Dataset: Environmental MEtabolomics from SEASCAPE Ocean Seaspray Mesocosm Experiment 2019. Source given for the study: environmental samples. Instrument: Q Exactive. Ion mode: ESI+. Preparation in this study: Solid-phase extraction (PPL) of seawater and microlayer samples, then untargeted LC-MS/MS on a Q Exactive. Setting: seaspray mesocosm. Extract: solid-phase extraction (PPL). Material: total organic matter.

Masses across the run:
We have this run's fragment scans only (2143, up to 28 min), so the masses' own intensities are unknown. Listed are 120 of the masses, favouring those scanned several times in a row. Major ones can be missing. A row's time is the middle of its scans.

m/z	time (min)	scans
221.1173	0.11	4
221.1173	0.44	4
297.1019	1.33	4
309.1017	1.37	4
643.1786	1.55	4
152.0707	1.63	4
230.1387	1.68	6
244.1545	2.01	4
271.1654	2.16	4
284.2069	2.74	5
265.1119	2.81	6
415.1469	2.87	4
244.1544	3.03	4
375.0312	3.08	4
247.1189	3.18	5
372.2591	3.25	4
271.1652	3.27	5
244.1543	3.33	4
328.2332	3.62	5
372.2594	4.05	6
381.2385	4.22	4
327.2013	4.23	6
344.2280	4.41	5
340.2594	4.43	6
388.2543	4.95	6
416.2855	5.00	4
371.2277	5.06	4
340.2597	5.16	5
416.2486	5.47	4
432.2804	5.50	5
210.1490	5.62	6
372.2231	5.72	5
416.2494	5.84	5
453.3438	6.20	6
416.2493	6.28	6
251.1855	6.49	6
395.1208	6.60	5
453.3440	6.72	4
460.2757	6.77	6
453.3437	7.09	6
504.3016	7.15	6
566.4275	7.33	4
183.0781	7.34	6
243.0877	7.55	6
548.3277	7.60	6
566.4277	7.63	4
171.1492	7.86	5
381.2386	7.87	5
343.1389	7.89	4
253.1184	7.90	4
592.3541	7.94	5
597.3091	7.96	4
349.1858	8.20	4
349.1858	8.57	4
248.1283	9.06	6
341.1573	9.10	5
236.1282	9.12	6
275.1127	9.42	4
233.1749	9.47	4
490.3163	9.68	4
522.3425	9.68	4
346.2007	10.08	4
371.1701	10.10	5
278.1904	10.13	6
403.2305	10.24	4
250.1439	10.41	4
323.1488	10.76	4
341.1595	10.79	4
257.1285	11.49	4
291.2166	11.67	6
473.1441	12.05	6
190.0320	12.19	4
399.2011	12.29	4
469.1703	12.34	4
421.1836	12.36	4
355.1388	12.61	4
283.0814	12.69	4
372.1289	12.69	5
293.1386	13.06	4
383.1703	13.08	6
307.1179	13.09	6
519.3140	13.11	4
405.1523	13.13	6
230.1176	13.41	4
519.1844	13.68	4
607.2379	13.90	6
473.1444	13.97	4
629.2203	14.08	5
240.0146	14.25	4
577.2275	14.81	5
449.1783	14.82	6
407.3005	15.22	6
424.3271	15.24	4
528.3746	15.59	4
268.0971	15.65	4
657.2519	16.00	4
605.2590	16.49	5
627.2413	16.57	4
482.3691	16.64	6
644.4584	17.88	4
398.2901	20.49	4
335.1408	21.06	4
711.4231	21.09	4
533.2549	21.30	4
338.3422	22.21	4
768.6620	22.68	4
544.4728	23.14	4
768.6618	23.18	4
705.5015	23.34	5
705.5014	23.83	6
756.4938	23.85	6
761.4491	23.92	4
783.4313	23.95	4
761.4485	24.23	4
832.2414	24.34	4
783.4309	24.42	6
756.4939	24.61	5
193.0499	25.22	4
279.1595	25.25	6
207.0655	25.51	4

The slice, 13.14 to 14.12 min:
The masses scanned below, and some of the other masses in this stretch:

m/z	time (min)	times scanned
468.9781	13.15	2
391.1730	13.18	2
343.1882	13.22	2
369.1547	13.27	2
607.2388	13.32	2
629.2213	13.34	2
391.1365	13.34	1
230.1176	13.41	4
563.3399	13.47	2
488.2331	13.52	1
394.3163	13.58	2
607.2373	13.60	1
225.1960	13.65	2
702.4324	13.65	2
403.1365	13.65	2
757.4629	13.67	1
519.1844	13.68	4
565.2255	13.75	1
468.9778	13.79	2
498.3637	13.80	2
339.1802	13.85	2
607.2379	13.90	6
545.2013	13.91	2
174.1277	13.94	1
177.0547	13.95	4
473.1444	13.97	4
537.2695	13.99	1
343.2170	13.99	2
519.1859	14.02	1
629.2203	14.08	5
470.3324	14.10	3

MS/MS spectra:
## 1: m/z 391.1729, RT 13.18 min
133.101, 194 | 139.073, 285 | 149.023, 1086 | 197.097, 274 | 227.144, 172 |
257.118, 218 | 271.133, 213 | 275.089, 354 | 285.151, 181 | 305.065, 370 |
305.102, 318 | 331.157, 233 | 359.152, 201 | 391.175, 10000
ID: Tentative composition C19H28NaO7+.

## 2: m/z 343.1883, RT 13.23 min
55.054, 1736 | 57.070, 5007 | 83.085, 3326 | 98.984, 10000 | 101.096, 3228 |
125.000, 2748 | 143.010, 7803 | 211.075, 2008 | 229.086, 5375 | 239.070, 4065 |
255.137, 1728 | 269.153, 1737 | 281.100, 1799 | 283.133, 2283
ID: [M+H]+ of C14H31O7P; a weak lead is bis(2-butoxyethyl) 2-hydroxyethyl phosphate, CCCCOCCOP(=O)(OCCO)OCCOCCCC or something close to it. This scan alone may not settle the call.
Ranked candidates for C14H31O7P [M+H]+:
  bis(2-butoxyethyl) 2-hydroxyethyl phosphate, CCCCOCCOP(=O)(OCCO)OCCOCCCC (0.18)
  CCCCOCCOCCOP(=O)(O)OCCOCCCC (in silico) (0.03)
  something else (0.79)

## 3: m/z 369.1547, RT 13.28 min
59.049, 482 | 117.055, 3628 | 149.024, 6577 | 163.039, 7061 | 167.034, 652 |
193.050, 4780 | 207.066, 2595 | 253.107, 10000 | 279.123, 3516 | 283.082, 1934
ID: C18H25O8+; most likely C18H24O8 as [M+H]+. No structure assigned. Class: Benzene and substituted derivatives.

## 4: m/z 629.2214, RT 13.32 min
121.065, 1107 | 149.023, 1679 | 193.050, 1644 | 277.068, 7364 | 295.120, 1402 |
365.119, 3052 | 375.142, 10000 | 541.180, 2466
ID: C30H38NaO13+; most likely C30H38O13 as [M+Na]+. No structure assigned.

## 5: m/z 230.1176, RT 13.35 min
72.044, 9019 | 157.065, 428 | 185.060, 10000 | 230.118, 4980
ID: C14H16NO2+; most likely C14H15NO2 as [M+H]+. No structure assigned.
Ranked candidates for C14H15NO2 [M+H]+:
  Cc1oc(-c2ccccc2)cc1C(=O)N(C)C (in silico) (0.15)
  something else (0.85)

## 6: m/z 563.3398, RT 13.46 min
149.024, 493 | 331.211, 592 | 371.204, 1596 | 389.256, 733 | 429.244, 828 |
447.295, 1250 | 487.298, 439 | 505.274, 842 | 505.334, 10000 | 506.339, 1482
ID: C26H52NaO11+; most likely C26H52O11 as [M+Na]+. No structure assigned.
Ranked candidates for C26H52O11 [M+Na]+:
  CC(O)COC(C)COC(C)COC(C)COC(C)COC(C)COC(C)COC(C)COCC(=O)O (in silico) (0.09)
  CC(CO)OCC(C)OCC(C)OCC(C)OCC(C)OCC(C)OCC(C)OCC(C)OCC(=O)O (in silico) (0.06)
  something else (0.85)

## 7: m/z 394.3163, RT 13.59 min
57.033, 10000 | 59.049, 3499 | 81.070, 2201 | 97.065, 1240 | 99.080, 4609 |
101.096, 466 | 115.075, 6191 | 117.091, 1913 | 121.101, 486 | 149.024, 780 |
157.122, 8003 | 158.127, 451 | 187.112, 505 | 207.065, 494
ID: C20H44NO6+; most likely C20H40O6 as [M+NH4]+. No structure assigned. Class: Organooxygen compounds.
Ranked candidates for C20H40O6 [M+NH4]+:
  C=CCOCC(C)OCC(C)OCC(C)OCC(C)OCC(C)OCC (in silico) (0.08)
  C=CCOC(C)COC(C)COC(C)COC(C)COC(C)COCC (in silico) (0.04)
  something else (0.88)

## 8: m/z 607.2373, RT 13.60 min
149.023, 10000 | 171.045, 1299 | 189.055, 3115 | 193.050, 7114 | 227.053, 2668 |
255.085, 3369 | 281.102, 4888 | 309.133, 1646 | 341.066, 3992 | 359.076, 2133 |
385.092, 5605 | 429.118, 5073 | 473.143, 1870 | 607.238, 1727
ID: C28H40NaO13+; most likely C28H40O13 as [M+Na]+. No structure assigned.

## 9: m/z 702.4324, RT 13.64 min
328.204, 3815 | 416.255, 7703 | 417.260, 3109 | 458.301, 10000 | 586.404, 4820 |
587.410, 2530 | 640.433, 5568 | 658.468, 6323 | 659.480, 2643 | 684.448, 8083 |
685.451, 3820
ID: C38H60N3O9+; most likely C38H59N3O9 as [M+H]+. No structure assigned. This scan alone may not settle the call.

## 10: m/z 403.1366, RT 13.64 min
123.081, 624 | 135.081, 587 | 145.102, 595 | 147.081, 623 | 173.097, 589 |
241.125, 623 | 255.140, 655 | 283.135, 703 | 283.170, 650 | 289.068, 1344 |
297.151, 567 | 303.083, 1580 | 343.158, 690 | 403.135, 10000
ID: Composition C19H24NaO8+; not identified further.

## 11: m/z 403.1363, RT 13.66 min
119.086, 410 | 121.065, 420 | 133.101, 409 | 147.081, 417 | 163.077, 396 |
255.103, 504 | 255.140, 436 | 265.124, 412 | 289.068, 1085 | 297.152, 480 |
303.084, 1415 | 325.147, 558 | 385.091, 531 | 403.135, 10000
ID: Composition C19H24NaO8+; not identified further.

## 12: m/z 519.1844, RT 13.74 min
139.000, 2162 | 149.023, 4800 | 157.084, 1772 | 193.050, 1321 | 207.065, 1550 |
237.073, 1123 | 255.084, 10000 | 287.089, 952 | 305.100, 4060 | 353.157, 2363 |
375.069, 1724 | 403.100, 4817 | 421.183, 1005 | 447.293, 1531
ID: C24H32NaO11+; most likely C24H32O11 as [M+Na]+. No structure assigned. Class: Carboxylic acids and derivatives.

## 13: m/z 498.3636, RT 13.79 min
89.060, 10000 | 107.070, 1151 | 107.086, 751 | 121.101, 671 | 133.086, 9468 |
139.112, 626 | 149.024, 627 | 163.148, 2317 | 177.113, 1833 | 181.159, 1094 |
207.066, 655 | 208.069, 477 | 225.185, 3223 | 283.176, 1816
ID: C24H52NO9+; most likely C24H48O9 as [M+NH4]+. No structure assigned.

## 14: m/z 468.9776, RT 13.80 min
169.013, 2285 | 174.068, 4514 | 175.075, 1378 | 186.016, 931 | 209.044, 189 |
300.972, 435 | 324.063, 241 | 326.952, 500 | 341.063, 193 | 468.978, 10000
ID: No annotation.

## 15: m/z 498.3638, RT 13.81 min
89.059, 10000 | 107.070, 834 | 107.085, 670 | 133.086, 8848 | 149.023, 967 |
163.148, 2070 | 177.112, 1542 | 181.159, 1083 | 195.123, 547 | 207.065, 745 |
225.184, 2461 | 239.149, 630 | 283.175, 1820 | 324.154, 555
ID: C24H52NO9+; most likely C24H48O9 as [M+NH4]+. No structure assigned.

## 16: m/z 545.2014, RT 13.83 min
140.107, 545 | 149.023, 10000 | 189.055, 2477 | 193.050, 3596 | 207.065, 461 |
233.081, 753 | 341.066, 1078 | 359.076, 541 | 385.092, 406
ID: Composition C28H33O11+; not identified further.

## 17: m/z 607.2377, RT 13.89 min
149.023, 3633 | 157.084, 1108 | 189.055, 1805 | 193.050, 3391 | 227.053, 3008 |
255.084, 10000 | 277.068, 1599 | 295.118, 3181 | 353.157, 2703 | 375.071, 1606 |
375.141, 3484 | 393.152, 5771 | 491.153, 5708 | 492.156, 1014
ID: C28H40NaO13+; most likely C28H40O13 as [M+Na]+. No structure assigned.

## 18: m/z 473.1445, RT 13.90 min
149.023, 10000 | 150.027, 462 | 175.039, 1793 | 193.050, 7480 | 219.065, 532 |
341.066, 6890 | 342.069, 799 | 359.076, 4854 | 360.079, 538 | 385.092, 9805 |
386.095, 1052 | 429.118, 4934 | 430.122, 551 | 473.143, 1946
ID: [M+H]+ of C24H24O10; a weak lead is O=C1OCCOCCOC(=O)c2cccc(c2)C(=O)OCCOCCOC(=O)c2cccc1c2 or something close to it. Class: Carboxylic acids and derivatives.

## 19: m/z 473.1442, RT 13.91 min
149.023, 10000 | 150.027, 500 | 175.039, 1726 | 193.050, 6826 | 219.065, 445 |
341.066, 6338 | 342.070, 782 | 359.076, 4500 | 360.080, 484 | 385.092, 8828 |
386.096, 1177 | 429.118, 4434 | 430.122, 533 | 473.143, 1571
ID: [M+H]+ of C24H24O10; a weak lead is O=C1OCCOCCOC(=O)c2cccc(c2)C(=O)OCCOCCOC(=O)c2cccc1c2 or something close to it. Class: Carboxylic acids and derivatives.

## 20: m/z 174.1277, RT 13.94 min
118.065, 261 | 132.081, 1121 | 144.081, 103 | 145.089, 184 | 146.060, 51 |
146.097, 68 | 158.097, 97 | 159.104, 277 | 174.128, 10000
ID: Putatively 2,2,4-Trimethyl-1,2-dihydroquinoline (C12H15N, [M+H]+): C1(C)(C)C=C(C)c2ccccc2N1. Belongs to Quinolines and derivatives.

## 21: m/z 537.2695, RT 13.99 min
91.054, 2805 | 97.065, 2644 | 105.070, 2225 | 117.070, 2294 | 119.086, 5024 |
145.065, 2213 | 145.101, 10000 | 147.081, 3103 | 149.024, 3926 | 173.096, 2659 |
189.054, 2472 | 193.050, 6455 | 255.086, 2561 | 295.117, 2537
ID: Composition C28H41O10+; not identified further.

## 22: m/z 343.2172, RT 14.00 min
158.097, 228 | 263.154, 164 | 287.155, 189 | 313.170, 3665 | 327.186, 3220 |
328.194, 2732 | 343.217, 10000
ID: Composition C24H27N2+; not identified further.

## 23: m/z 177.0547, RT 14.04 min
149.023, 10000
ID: Tentatively Monoethyl phthalate, CCOC(=O)c1ccccc1C(=O)O (C10H10O4, [M+H-H2O]+).
Ranked candidates for C10H10O4 [M+H-H2O]+:
  Monoethyl phthalate, CCOC(=O)c1ccccc1C(=O)O (0.63)
  something else (0.37)

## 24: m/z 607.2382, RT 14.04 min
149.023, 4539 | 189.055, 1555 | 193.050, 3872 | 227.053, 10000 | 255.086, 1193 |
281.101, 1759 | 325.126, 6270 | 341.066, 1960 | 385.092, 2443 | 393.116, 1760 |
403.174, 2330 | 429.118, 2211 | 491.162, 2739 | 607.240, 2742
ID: Tentative composition C28H40NaO13+. This scan alone may not settle the call.

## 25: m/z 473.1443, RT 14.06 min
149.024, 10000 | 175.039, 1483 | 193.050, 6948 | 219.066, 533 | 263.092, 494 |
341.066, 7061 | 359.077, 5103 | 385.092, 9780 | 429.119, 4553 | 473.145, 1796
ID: Composition C24H25O10+; not identified further. Class: Carboxylic acids and derivatives.

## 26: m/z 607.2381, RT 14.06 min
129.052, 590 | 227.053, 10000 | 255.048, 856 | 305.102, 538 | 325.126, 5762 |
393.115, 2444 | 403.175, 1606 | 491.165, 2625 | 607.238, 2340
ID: Tentative composition C28H40NaO13+. This scan alone may not settle the call.

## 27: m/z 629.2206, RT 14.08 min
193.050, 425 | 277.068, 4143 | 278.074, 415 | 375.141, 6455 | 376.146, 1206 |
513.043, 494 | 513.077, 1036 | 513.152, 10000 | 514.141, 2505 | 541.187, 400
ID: C30H38NaO13+; most likely C30H38O13 as [M+Na]+. No structure assigned. This scan alone may not settle the call.

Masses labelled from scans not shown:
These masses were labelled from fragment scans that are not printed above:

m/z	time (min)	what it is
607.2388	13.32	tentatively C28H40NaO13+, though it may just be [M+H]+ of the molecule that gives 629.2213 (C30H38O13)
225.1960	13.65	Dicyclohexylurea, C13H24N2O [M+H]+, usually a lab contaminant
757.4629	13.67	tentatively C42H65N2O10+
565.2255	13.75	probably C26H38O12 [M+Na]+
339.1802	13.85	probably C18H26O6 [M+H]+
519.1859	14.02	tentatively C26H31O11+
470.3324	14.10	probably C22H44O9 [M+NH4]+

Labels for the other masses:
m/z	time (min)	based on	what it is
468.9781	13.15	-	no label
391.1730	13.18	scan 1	tentatively C19H28NaO7+
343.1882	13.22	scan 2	tentatively bis(2-butoxyethyl) 2-hydroxyethyl phosphate or an isomer, C14H31O7P [M+H]+, usually a lab contaminant
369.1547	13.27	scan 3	probably C18H24O8 [M+H]+
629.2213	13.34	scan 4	probably C30H38O13 [M+Na]+
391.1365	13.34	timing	probably [M+Na]+ of the molecule that gives 369.1547 (C18H24O8)
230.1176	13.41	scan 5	probably C14H15NO2 [M+H]+
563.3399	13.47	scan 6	probably C26H52O11 [M+Na]+
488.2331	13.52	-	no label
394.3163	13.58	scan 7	probably C20H40O6 [M+NH4]+
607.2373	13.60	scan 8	probably C28H40O13 [M+Na]+
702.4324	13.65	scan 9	probably C38H59N3O9 [M+H]+
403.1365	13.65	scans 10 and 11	probably C19H24NaO8+
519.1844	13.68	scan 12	probably C24H32O11 [M+Na]+
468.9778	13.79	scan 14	no label
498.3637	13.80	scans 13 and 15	probably C24H48O9 [M+NH4]+
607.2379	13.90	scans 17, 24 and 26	probably C28H40O13 [M+Na]+
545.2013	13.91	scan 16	C28H33O11+
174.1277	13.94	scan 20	putatively 2,2,4-Trimethyl-1,2-dihydroquinoline, C12H15N [M+H]+, usually a lab contaminant
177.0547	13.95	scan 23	tentatively Monoethyl phthalate, C10H10O4 [M+H-H2O]+, usually a lab contaminant
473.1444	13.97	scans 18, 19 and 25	tentatively O=C1OCCOCCOC(=O)c2cccc(c2)C(=O)OCCOCCOC(=O)c2cccc1c2 or an isomer, C24H24O10 [M+H]+, usually a lab contaminant
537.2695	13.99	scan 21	C28H41O10+
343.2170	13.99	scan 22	C24H27N2+
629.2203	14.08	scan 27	probably C30H38O13 [M+Na]+

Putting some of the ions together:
- At 13.27 min, 2 masses probably come from one molecule, C18H24O8: 369.1547 [M+H]+ and 391.1365 [M+Na]+.